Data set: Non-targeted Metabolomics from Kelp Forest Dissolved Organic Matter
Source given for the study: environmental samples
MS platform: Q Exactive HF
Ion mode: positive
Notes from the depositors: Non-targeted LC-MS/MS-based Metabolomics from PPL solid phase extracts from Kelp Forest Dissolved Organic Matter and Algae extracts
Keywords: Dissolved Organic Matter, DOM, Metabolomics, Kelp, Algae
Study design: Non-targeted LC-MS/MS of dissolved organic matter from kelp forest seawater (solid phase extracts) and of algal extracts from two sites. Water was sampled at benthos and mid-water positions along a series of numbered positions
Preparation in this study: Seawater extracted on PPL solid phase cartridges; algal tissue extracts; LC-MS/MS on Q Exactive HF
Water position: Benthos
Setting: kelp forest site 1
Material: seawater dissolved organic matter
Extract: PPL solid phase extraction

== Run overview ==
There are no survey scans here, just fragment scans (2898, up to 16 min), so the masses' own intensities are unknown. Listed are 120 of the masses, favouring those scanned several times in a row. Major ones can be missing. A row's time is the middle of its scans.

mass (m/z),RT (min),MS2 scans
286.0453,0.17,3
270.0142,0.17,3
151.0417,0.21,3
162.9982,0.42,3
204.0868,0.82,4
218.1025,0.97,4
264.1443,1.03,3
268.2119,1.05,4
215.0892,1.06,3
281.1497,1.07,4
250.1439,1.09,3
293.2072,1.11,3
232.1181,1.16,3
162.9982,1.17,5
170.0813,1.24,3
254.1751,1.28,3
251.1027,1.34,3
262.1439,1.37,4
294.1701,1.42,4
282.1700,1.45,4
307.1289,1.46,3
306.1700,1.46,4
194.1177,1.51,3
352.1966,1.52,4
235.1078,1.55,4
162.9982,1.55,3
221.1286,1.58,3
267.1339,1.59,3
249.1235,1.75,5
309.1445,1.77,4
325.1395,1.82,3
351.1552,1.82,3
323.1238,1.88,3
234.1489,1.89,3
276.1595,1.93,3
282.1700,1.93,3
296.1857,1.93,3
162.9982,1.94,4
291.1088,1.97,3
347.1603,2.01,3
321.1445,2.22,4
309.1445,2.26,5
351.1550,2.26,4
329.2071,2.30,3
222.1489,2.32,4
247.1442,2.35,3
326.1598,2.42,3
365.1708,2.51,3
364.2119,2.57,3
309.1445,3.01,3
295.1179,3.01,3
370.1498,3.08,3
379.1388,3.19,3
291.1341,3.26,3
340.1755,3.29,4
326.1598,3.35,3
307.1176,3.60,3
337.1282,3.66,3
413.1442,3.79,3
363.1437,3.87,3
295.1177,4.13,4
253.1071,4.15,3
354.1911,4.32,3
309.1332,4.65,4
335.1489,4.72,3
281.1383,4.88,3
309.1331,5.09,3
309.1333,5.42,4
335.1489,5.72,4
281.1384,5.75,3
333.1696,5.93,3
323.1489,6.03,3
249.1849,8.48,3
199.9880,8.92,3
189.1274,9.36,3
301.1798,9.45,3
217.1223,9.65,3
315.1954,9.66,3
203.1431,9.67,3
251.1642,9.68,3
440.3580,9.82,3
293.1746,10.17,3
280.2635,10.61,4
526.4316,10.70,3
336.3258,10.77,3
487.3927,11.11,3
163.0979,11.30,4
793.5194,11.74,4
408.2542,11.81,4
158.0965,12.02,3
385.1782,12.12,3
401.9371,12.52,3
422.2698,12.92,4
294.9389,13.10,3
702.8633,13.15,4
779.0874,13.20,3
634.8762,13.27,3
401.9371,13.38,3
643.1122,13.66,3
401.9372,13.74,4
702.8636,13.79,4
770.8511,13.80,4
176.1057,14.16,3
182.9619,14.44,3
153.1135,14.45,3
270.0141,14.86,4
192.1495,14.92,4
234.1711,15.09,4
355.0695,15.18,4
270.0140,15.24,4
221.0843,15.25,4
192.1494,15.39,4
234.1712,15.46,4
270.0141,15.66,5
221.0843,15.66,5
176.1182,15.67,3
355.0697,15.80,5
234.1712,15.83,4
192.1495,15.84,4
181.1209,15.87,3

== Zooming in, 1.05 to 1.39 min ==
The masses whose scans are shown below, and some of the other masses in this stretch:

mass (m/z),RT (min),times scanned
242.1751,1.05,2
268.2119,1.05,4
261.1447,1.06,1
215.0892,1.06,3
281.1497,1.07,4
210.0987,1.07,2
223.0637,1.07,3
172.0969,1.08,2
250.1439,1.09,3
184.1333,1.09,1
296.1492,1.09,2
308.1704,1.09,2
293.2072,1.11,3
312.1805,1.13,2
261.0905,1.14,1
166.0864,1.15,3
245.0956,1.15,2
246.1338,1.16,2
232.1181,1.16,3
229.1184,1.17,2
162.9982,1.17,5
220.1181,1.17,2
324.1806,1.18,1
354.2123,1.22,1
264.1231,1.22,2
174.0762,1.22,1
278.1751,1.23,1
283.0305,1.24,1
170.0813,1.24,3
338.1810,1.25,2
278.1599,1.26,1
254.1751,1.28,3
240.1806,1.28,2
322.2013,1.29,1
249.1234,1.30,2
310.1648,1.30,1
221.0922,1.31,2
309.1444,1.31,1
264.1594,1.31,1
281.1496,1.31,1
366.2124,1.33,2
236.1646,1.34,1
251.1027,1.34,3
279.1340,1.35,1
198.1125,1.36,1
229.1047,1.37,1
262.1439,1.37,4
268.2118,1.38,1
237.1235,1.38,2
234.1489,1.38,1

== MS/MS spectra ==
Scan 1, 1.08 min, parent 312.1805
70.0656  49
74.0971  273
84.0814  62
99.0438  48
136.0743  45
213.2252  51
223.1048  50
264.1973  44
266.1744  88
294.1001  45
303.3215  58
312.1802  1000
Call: Tentative composition C16H26NO5+.
Peak formulas, by exact mass: 70.0656 = C4H8N+ | 74.0971 = C4H12N+ | 84.0814 = C5H10N+ | 99.0438 = C5H7O2+ | 312.1802 = C16H26NO5+ precursor

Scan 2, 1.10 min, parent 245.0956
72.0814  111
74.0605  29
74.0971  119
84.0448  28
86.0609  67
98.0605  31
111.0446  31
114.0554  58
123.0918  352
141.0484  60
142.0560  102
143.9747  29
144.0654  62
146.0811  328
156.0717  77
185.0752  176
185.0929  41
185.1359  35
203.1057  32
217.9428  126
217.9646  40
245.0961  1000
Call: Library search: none. No confident formula. Losses from the precursor: C2H4O2 to 185.0752. Low-mass fragments fit 123.0918 C7H11N2+, 114.0554 C5H8NO2+, 111.0446 C6H7O2+, 98.0605 C5H8NO+, 84.0448 C4H6NO+, 74.0605 C3H8NO+, 72.0814 C4H10N+.

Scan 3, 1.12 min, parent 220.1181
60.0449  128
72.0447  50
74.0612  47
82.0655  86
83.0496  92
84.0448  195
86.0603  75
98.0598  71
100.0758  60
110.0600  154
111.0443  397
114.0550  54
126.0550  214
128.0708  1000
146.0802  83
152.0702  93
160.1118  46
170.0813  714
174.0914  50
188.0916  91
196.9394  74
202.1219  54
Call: Likely formula C9H17NO5 ([M+H]+, ion C9H18NO5+). Class: Organooxygen compounds.
Peak formulas, by exact mass: 60.0449 = C2H6NO+ | 72.0447 = C3H6NO+ | 74.0612 = C3H8NO+ | 82.0655 = C5H8N+ | 83.0496 = C5H7O+ | 84.0448 = C4H6NO+ | 86.0603 = C4H8NO+ | 98.0598 = C5H8NO+ | 100.0758 = C5H10NO+ | 110.0600 = C6H8NO+ | 111.0443 = C6H7O2+ | 114.0550 = C5H8NO2+ | 126.0550 = C6H8NO2+ | 128.0708 = C6H10NO2+ (loss of C3H8O3) | 152.0702 = C8H10NO2+ | 170.0813 = C8H12NO3+ | 188.0916 = C8H14NO4+ (loss of CH4O)

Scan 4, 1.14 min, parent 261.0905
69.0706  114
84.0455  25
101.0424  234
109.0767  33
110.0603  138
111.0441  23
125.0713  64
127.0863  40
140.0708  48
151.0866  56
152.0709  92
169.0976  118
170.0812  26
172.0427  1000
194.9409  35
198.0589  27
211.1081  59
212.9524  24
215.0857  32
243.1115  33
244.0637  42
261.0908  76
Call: Composition C10H17N2O4S+; not identified further.
Peak formulas, by exact mass: 69.0706 = C5H9+ | 101.0424 = C5H9S+ | 110.0603 = C6H8NO+ | 125.0713 = C6H9N2O+ | 140.0708 = C7H10NO2+ | 151.0866 = C8H11N2O+ | 152.0709 = C8H10NO2+ | 169.0976 = C8H13N2O2+ (loss of C2H4O2S) | 172.0427 = C7H10NO2S+ (loss of C3H7NO2) | 211.1081 = C10H15N2O3+ (loss of H2OS) | 244.0637 = C10H14NO4S+ (loss of NH3) | 261.0908 = C10H17N2O4S+ precursor

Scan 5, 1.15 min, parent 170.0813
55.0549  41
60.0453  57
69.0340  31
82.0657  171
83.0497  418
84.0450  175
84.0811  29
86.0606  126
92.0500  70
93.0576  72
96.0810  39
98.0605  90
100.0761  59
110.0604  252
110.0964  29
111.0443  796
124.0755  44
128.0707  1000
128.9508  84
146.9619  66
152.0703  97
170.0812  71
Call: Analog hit: 2-Acetamidophenol | CC(=O)Nc1ccccc1O | [M+H]+ | delta +18.0106 | +H2O. That gives C8H12NO3+. The link is tentative.
Peak formulas, by exact mass: 82.0657 = C5H8N+ (loss of C3H4O3) | 83.0497 = C5H7O+ (loss of C3H5NO2) | 92.0500 = C6H6N+ (loss of C2H6O3) | 98.0605 = C5H8NO+ (loss of C3H4O2) | 100.0761 = C5H10NO+ (loss of C3H2O2) | 110.0604 = C6H8NO+ (loss of C2H4O2) | 111.0443 = C6H7O2+ (loss of C2H5NO) | 128.0707 = C6H10NO2+ (loss of C2H2O) | 152.0703 = C8H10NO2+ (loss of H2O) | 170.0812 = C8H12NO3+ precursor

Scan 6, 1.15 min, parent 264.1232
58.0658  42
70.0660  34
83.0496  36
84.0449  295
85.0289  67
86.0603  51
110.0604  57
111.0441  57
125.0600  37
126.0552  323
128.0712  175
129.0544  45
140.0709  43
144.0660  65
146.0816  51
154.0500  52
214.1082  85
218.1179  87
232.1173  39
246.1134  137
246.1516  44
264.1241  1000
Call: Composition C14H18NO4+; not identified further.
Peak formulas, by exact mass: 58.0658 = C3H8N+ | 70.0660 = C4H8N+ | 83.0496 = C5H7O+ | 84.0449 = C4H6NO+ | 85.0289 = C4H5O2+ | 86.0603 = C4H8NO+ | 110.0604 = C6H8NO+ | 111.0441 = C6H7O2+ | 125.0600 = C7H9O2+ | 126.0552 = C6H8NO2+ | 128.0712 = C6H10NO2+ | 129.0544 = C6H9O3+ | 140.0709 = C7H10NO2+ | 144.0660 = C6H10NO3+ | 146.0816 = C6H12NO3+ | 154.0500 = C7H8NO3+ | 214.1082 = C10H16NO4+ (loss of C4H2) | 218.1179 = C13H16NO2+ (loss of CH2O2) | 246.1134 = C14H16NO3+ (loss of H2O) | 264.1241 = C14H18NO4+ precursor

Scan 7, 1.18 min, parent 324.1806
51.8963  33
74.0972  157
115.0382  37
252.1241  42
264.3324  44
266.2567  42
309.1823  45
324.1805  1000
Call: Tentative composition C17H26NO5+. This scan alone may not settle the call.

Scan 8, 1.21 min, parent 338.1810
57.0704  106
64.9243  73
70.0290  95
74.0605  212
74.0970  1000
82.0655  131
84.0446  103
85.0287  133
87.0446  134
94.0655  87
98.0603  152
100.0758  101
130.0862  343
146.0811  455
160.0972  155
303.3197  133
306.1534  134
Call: Composition C14H28NO8+; not identified further.
Peak formulas, by exact mass: 57.0704 = C4H9+ | 70.0290 = C3H4NO+ | 74.0605 = C3H8NO+ | 74.0970 = C4H12N+ | 82.0655 = C5H8N+ | 84.0446 = C4H6NO+ | 85.0287 = C4H5O2+ | 87.0446 = C4H7O2+ | 94.0655 = C6H8N+ | 98.0603 = C5H8NO+ | 100.0758 = C5H10NO+ | 130.0862 = C6H12NO2+ | 146.0811 = C6H12NO3+ | 160.0972 = C7H14NO3+

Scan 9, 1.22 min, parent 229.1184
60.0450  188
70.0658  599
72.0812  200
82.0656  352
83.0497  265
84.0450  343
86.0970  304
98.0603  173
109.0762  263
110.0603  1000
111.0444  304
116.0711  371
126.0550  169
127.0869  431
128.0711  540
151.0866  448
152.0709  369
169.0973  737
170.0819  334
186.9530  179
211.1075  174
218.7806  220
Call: Composition C10H17N2O4+; not identified further.
Peak formulas, by exact mass: 60.0450 = C2H6NO+ | 70.0658 = C4H8N+ | 72.0812 = C4H10N+ | 82.0656 = C5H8N+ | 83.0497 = C5H7O+ | 84.0450 = C4H6NO+ | 86.0970 = C5H12N+ | 98.0603 = C5H8NO+ | 109.0762 = C6H9N2+ | 110.0603 = C6H8NO+ | 111.0444 = C6H7O2+ | 116.0711 = C5H10NO2+ | 126.0550 = C6H8NO2+ | 127.0869 = C6H11N2O+ | 128.0711 = C6H10NO2+ | 151.0866 = C8H11N2O+ (loss of C2H6O3) | 152.0709 = C8H10NO2+ (loss of C2H7NO2) | 169.0973 = C8H13N2O2+ (loss of C2H4O2) | 170.0819 = C8H12NO3+ (loss of C2H5NO) | 211.1075 = C10H15N2O3+ (loss of H2O)
Structure candidates for C10H18N2O5 [M+H-H2O]+, most likely first: CC(=O)NC1C(O)OC(C)C(O)C1NC(C)=O, p=0.05 | 2,4-diacetamido-2,4,6-trideoxy-altrose, CC(=O)NC1C(C)OC(O)C(NC(C)=O)C1O, p=0.05 | other, p=0.90

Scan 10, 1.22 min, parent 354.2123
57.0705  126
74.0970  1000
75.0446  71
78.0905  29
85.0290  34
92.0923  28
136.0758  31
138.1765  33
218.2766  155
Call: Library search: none. Tentative formulas, best first: C15H32NO8+, score 0.69. Under C15H32NO8+: fragment formulas: 75.0446 C3H7O2+, 57.0705 C4H9+.

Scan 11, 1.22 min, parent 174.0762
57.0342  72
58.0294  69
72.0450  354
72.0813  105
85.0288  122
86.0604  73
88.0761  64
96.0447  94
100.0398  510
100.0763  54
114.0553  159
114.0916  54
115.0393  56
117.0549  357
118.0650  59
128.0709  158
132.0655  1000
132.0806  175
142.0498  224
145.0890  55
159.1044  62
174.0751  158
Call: Composition C7H12NO4+; not identified further.
Peak formulas, by exact mass: 57.0342 = C3H5O+ | 58.0294 = C2H4NO+ | 72.0450 = C3H6NO+ | 72.0813 = C4H10N+ | 85.0288 = C4H5O2+ (loss of C3H7NO2) | 86.0604 = C4H8NO+ (loss of C3H4O3) | 88.0761 = C4H10NO+ (loss of C3H2O3) | 96.0447 = C5H6NO+ (loss of C2H6O3) | 100.0398 = C4H6NO2+ (loss of C3H6O2) | 100.0763 = C5H10NO+ (loss of C2H2O3) | 114.0553 = C5H8NO2+ (loss of C2H4O2) | 115.0393 = C5H7O3+ (loss of C2H5NO) | 117.0549 = C5H9O3+ (loss of C2H3NO) | 128.0709 = C6H10NO2+ (loss of CH2O2) | 132.0655 = C5H10NO3+ (loss of C2H2O) | 142.0498 = C6H8NO3+ (loss of CH4O) | 174.0751 = C7H12NO4+ precursor

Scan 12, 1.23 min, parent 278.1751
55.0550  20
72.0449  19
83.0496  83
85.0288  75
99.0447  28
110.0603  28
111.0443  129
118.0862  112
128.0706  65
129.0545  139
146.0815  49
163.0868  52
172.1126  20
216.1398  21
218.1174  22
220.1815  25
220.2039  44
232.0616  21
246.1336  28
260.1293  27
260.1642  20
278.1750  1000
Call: Composition C16H24NO3+; not identified further.
Peak formulas, by exact mass: 55.0550 = C4H7+ | 72.0449 = C3H6NO+ | 83.0496 = C5H7O+ | 85.0288 = C4H5O2+ | 99.0447 = C5H7O2+ | 110.0603 = C6H8NO+ | 111.0443 = C6H7O2+ | 118.0862 = C5H12NO2+ | 128.0706 = C6H10NO2+ | 129.0545 = C6H9O3+ | 146.0815 = C6H12NO3+ | 172.1126 = C12H14N+ | 216.1398 = C14H18NO+ (loss of C2H6O2) | 218.1174 = C13H16NO2+ (loss of C3H8O) | 260.1642 = C16H22NO2+ (loss of H2O) | 278.1750 = C16H24NO3+ precursor

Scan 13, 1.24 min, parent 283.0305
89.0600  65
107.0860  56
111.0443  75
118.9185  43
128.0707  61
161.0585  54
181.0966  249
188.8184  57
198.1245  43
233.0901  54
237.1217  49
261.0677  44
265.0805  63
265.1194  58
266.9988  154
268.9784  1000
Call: Likely inorganic or metal-containing ion. This scan alone may not settle the call.

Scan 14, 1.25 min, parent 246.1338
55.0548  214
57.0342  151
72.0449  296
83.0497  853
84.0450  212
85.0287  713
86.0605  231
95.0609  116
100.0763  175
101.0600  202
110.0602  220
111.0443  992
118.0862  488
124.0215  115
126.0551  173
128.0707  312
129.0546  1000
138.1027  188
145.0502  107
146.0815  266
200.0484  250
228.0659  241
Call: Composition C11H20NO5+; not identified further.
Peak formulas, by exact mass: 55.0548 = C4H7+ | 57.0342 = C3H5O+ | 72.0449 = C3H6NO+ | 83.0497 = C5H7O+ | 84.0450 = C4H6NO+ | 85.0287 = C4H5O2+ | 86.0605 = C4H8NO+ | 100.0763 = C5H10NO+ | 101.0600 = C5H9O2+ | 110.0602 = C6H8NO+ | 111.0443 = C6H7O2+ | 118.0862 = C5H12NO2+ | 126.0551 = C6H8NO2+ | 128.0707 = C6H10NO2+ | 129.0546 = C6H9O3+ | 145.0502 = C6H9O4+ | 146.0815 = C6H12NO3+

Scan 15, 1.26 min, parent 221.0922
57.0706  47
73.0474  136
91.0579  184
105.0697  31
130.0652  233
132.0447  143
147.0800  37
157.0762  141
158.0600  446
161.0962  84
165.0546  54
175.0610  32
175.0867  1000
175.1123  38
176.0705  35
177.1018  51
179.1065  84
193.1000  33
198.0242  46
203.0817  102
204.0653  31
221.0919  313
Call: Likely formula C11H12N2O3 ([M+H]+, ion C11H13N2O3+).
Peak formulas, by exact mass: 57.0706 = C4H9+ | 130.0652 = C9H8N+ (loss of C2H5NO3) | 132.0447 = C8H6NO+ (loss of C3H7NO2) | 157.0762 = C10H9N2+ (loss of CH2O2 + H2O) | 158.0600 = C10H8NO+ (loss of CH5NO2) | 165.0546 = C9H9O3+ (loss of C2H4N2) | 175.0867 = C10H11N2O+ (loss of CH2O2) | 177.1018 = C10H13N2O+ (loss of CO2) | 203.0817 = C11H11N2O2+ (loss of H2O) | 221.0919 = C11H13N2O3+ precursor
Structure candidates for C11H12N2O3 [M+H]+, most likely first: Oxindolylalanine, NC(CC1C(=O)Nc2ccccc21)C(=O)O, p=0.47 | O=C(O)C1CC2c3ccccc3NOC2N1, p=0.04 | other, p=0.49

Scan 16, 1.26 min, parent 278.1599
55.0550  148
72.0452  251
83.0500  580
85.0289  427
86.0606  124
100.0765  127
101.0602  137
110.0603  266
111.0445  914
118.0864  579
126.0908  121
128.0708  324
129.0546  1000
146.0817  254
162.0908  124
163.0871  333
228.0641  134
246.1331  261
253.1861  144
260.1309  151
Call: Tentative composition C12H24NO6+.
Peak formulas, by exact mass: 55.0550 = C4H7+ | 72.0452 = C3H6NO+ | 83.0500 = C5H7O+ | 85.0289 = C4H5O2+ | 86.0606 = C4H8NO+ | 100.0765 = C5H10NO+ | 101.0602 = C5H9O2+ | 110.0603 = C6H8NO+ | 111.0445 = C6H7O2+ | 118.0864 = C5H12NO2+ | 126.0908 = C7H12NO+ | 128.0708 = C6H10NO2+ | 129.0546 = C6H9O3+ | 146.0817 = C6H12NO3+ | 162.0908 = C10H12NO+

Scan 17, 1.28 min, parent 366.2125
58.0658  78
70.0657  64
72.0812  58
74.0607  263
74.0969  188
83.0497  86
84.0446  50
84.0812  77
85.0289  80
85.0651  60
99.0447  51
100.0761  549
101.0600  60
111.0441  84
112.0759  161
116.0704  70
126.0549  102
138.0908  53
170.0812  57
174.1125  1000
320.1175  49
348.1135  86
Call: Likely formula C16H31NO8 ([M+H]+, ion C16H32NO8+).
Peak formulas, by exact mass: 58.0658 = C3H8N+ | 70.0657 = C4H8N+ | 72.0812 = C4H10N+ | 74.0607 = C3H8NO+ | 74.0969 = C4H12N+ | 83.0497 = C5H7O+ | 84.0446 = C4H6NO+ | 84.0812 = C5H10N+ | 85.0289 = C4H5O2+ | 85.0651 = C5H9O+ | 99.0447 = C5H7O2+ | 100.0761 = C5H10NO+ | 101.0600 = C5H9O2+ | 111.0441 = C6H7O2+ | 112.0759 = C6H10NO+ | 116.0704 = C5H10NO2+ | 126.0549 = C6H8NO2+ | 138.0908 = C8H12NO+ | 170.0812 = C8H12NO3+ | 174.1125 = C8H16NO3+

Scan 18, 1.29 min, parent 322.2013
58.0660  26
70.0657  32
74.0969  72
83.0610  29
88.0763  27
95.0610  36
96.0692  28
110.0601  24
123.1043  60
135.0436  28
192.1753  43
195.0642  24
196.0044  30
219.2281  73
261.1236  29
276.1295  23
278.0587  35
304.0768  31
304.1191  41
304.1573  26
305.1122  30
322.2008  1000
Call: Tentative composition C18H28NO4+.

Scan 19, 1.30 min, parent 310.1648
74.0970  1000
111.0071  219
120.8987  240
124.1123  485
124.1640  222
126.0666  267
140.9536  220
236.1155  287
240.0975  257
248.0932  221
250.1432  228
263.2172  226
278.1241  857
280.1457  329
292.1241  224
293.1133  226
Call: Tentative composition C16H24NO5+. This ion alone may not settle the call.

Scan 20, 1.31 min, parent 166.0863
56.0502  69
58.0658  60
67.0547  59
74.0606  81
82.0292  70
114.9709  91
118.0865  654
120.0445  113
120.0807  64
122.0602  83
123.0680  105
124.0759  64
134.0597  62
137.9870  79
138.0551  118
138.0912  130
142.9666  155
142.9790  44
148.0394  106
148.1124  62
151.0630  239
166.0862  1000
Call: Composition C9H12NO2+; not identified further.

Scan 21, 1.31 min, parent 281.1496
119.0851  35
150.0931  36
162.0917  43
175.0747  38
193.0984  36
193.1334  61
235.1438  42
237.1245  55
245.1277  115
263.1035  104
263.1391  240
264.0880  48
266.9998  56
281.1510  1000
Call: Tentative composition C14H21N2O4+.
Peak formulas, by exact mass: 119.0851 = C9H11+ | 162.0917 = C10H12NO+ | 193.0984 = C10H13N2O2+ (loss of C4H8O2) | 193.1334 = C11H17N2O+ (loss of C3H4O3) | 235.1438 = C13H19N2O2+ (loss of CH2O2) | 237.1245 = C12H17N2O3+ (loss of C2H4O) | 263.1391 = C14H19N2O3+ (loss of H2O) | 281.1510 = C14H21N2O4+ precursor
Structure candidates for C14H20N2O4 [M+H]+, most likely first: O=C(O)CCCCCCCC(=O)Nc1ncccc1O (in silico), p=0.06 | CCC(C)C(N=Cc1c(CO)cnc(C)c1O)C(=O)O, p=0.04 | other, p=0.90

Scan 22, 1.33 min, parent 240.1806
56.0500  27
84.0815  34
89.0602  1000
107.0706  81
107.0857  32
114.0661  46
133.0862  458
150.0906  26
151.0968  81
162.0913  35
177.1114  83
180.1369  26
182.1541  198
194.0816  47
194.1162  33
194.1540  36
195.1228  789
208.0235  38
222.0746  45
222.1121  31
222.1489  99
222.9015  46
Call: Likely formula C10H22O5 ([M+NH4]+, ion C10H26NO5+).
Peak formulas, by exact mass: 89.0602 = C4H9O2+ | 107.0706 = C4H11O3+ | 151.0968 = C6H15O4+ (loss of C4H11NO) | 195.1228 = C8H19O5+ (loss of C2H7N)
Structure candidates for C10H22O5 [M+NH4]+, most likely first: 3,6,9,12-Tetraoxatetradecan-1-ol, CCOCCOCCOCCOCCO, p=0.43 | other, p=0.57

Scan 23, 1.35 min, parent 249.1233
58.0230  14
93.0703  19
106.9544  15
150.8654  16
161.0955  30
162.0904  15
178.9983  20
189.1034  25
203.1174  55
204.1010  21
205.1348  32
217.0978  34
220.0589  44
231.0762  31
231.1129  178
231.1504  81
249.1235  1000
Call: Composition C13H17N2O3+; not identified further. This scan alone may not settle the call.
Peak formulas, by exact mass: 93.0703 = C7H9+ | 189.1034 = C11H13N2O+ (loss of C2H4O2) | 205.1348 = C12H17N2O+ (loss of CO2) | 217.0978 = C12H13N2O2+ (loss of CH4O) | 231.1129 = C13H15N2O2+ (loss of H2O) | 249.1235 = C13H17N2O3+ precursor

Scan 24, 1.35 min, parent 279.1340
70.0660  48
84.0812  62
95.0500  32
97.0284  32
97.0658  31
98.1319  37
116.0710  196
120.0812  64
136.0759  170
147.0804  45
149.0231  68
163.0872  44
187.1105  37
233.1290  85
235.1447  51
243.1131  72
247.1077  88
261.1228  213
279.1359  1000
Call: Likely formula C14H18N2O4 ([M+H]+, ion C14H19N2O4+).
Peak formulas, by exact mass: 70.0660 = C4H8N+ | 84.0812 = C5H10N+ | 95.0500 = C6H7O+ | 97.0284 = C5H5O2+ | 97.0658 = C6H9O+ | 116.0710 = C5H10NO2+ | 120.0812 = C8H10N+ | 136.0759 = C8H10NO+ | 147.0804 = C10H11O+ | 149.0231 = C8H5O3+ | 163.0872 = C9H11N2O+ | 233.1290 = C13H17N2O2+ (loss of CH2O2) | 235.1447 = C13H19N2O2+ (loss of CO2) | 243.1131 = C14H15N2O2+ (loss of 2 H2O) | 247.1077 = C13H15N2O3+ (loss of CH4O) | 279.1359 = C14H19N2O4+ precursor
Structure candidates for C14H18N2O4 [M+H]+, most likely first: tyrosyl-proline, NC(Cc1ccc(O)cc1)C(=O)N1CCCC1C(=O)O, p=0.12 | other, p=0.88

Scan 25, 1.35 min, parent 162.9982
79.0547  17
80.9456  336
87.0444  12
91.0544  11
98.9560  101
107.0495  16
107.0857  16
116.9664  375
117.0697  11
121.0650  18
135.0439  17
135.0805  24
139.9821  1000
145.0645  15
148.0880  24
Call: Likely inorganic or metal-containing ion.

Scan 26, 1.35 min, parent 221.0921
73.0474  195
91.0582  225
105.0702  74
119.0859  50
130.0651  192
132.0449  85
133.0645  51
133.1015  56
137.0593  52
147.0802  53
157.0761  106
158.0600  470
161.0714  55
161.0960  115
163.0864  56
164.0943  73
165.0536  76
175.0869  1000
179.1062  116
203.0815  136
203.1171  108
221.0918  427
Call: Likely formula C11H12N2O3 ([M+H]+, ion C11H13N2O3+).
Peak formulas, by exact mass: 105.0702 = C8H9+ | 119.0859 = C9H11+ | 130.0651 = C9H8N+ (loss of C2H5NO3) | 132.0449 = C8H6NO+ (loss of C3H7NO2) | 133.0645 = C9H9O+ (loss of C2H4N2O2) | 133.1015 = C10H13+ (loss of CN2O3) | 137.0593 = C8H9O2+ (loss of C3H4N2O) | 147.0802 = C10H11O+ (loss of CH2N2O2) | 157.0761 = C10H9N2+ (loss of CH2O2 + H2O) | 158.0600 = C10H8NO+ (loss of CH5NO2) | 161.0714 = C9H9N2O+ (loss of C2H4O2) | 163.0864 = C9H11N2O+ (loss of C2H2O2) | 175.0869 = C10H11N2O+ (loss of CH2O2) | 203.0815 = C11H11N2O2+ (loss of H2O) | 221.0918 = C11H13N2O3+ precursor
Structure candidates for C11H12N2O3 [M+H]+, most likely first: Oxindolylalanine, NC(CC1C(=O)Nc2ccccc21)C(=O)O, p=0.47 | O=C(O)C1CC2c3ccccc3NOC2N1, p=0.04 | other, p=0.49

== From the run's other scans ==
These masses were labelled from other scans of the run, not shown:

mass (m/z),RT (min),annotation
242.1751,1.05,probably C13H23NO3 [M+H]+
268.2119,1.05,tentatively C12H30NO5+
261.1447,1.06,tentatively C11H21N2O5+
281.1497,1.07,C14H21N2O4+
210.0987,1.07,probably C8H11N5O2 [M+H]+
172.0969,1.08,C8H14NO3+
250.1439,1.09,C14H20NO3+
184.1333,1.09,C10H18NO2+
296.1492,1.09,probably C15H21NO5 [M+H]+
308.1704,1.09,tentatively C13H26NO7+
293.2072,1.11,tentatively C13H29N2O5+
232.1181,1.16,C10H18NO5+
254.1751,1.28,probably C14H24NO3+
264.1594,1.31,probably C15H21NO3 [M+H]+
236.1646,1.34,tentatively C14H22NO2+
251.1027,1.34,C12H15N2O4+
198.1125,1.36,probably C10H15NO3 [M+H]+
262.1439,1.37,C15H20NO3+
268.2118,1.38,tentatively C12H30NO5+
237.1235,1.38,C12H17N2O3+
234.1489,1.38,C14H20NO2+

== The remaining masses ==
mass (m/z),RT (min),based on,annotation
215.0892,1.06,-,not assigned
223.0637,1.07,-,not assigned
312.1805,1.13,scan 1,tentatively C16H26NO5+
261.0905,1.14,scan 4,C10H17N2O4S+
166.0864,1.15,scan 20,probably C9H12NO2+
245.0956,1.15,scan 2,not assigned
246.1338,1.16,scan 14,C11H20NO5+
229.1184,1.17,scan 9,C10H17N2O4+
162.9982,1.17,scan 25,probably an inorganic or metal-containing ion
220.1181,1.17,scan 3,probably C9H17NO5 [M+H]+
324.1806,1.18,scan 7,tentatively C17H26NO5+
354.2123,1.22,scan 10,not assigned
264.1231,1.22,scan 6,C14H18NO4+
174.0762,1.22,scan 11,C7H12NO4+
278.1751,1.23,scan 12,C16H24NO3+
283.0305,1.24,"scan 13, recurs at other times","probably an inorganic or metal-containing ion (perhaps background, or a peak's tail)"
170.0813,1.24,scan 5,C8H12NO3+
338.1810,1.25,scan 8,C14H28NO8+
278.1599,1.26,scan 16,tentatively C12H24NO6+
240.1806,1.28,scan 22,"probably C10H22O5 [M+NH4]+, in a PEG-type series, so probably a contaminant"
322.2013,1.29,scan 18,tentatively C18H28NO4+
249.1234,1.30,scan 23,probably C13H17N2O3+
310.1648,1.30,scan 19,tentatively C16H24NO5+
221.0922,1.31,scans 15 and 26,probably C11H12N2O3 [M+H]+
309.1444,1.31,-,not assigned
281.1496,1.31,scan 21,tentatively C14H21N2O4+
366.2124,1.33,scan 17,probably C16H31NO8 [M+H]+
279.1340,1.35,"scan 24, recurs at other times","probably C14H18N2O4 [M+H]+ (perhaps background, or a peak's tail)"
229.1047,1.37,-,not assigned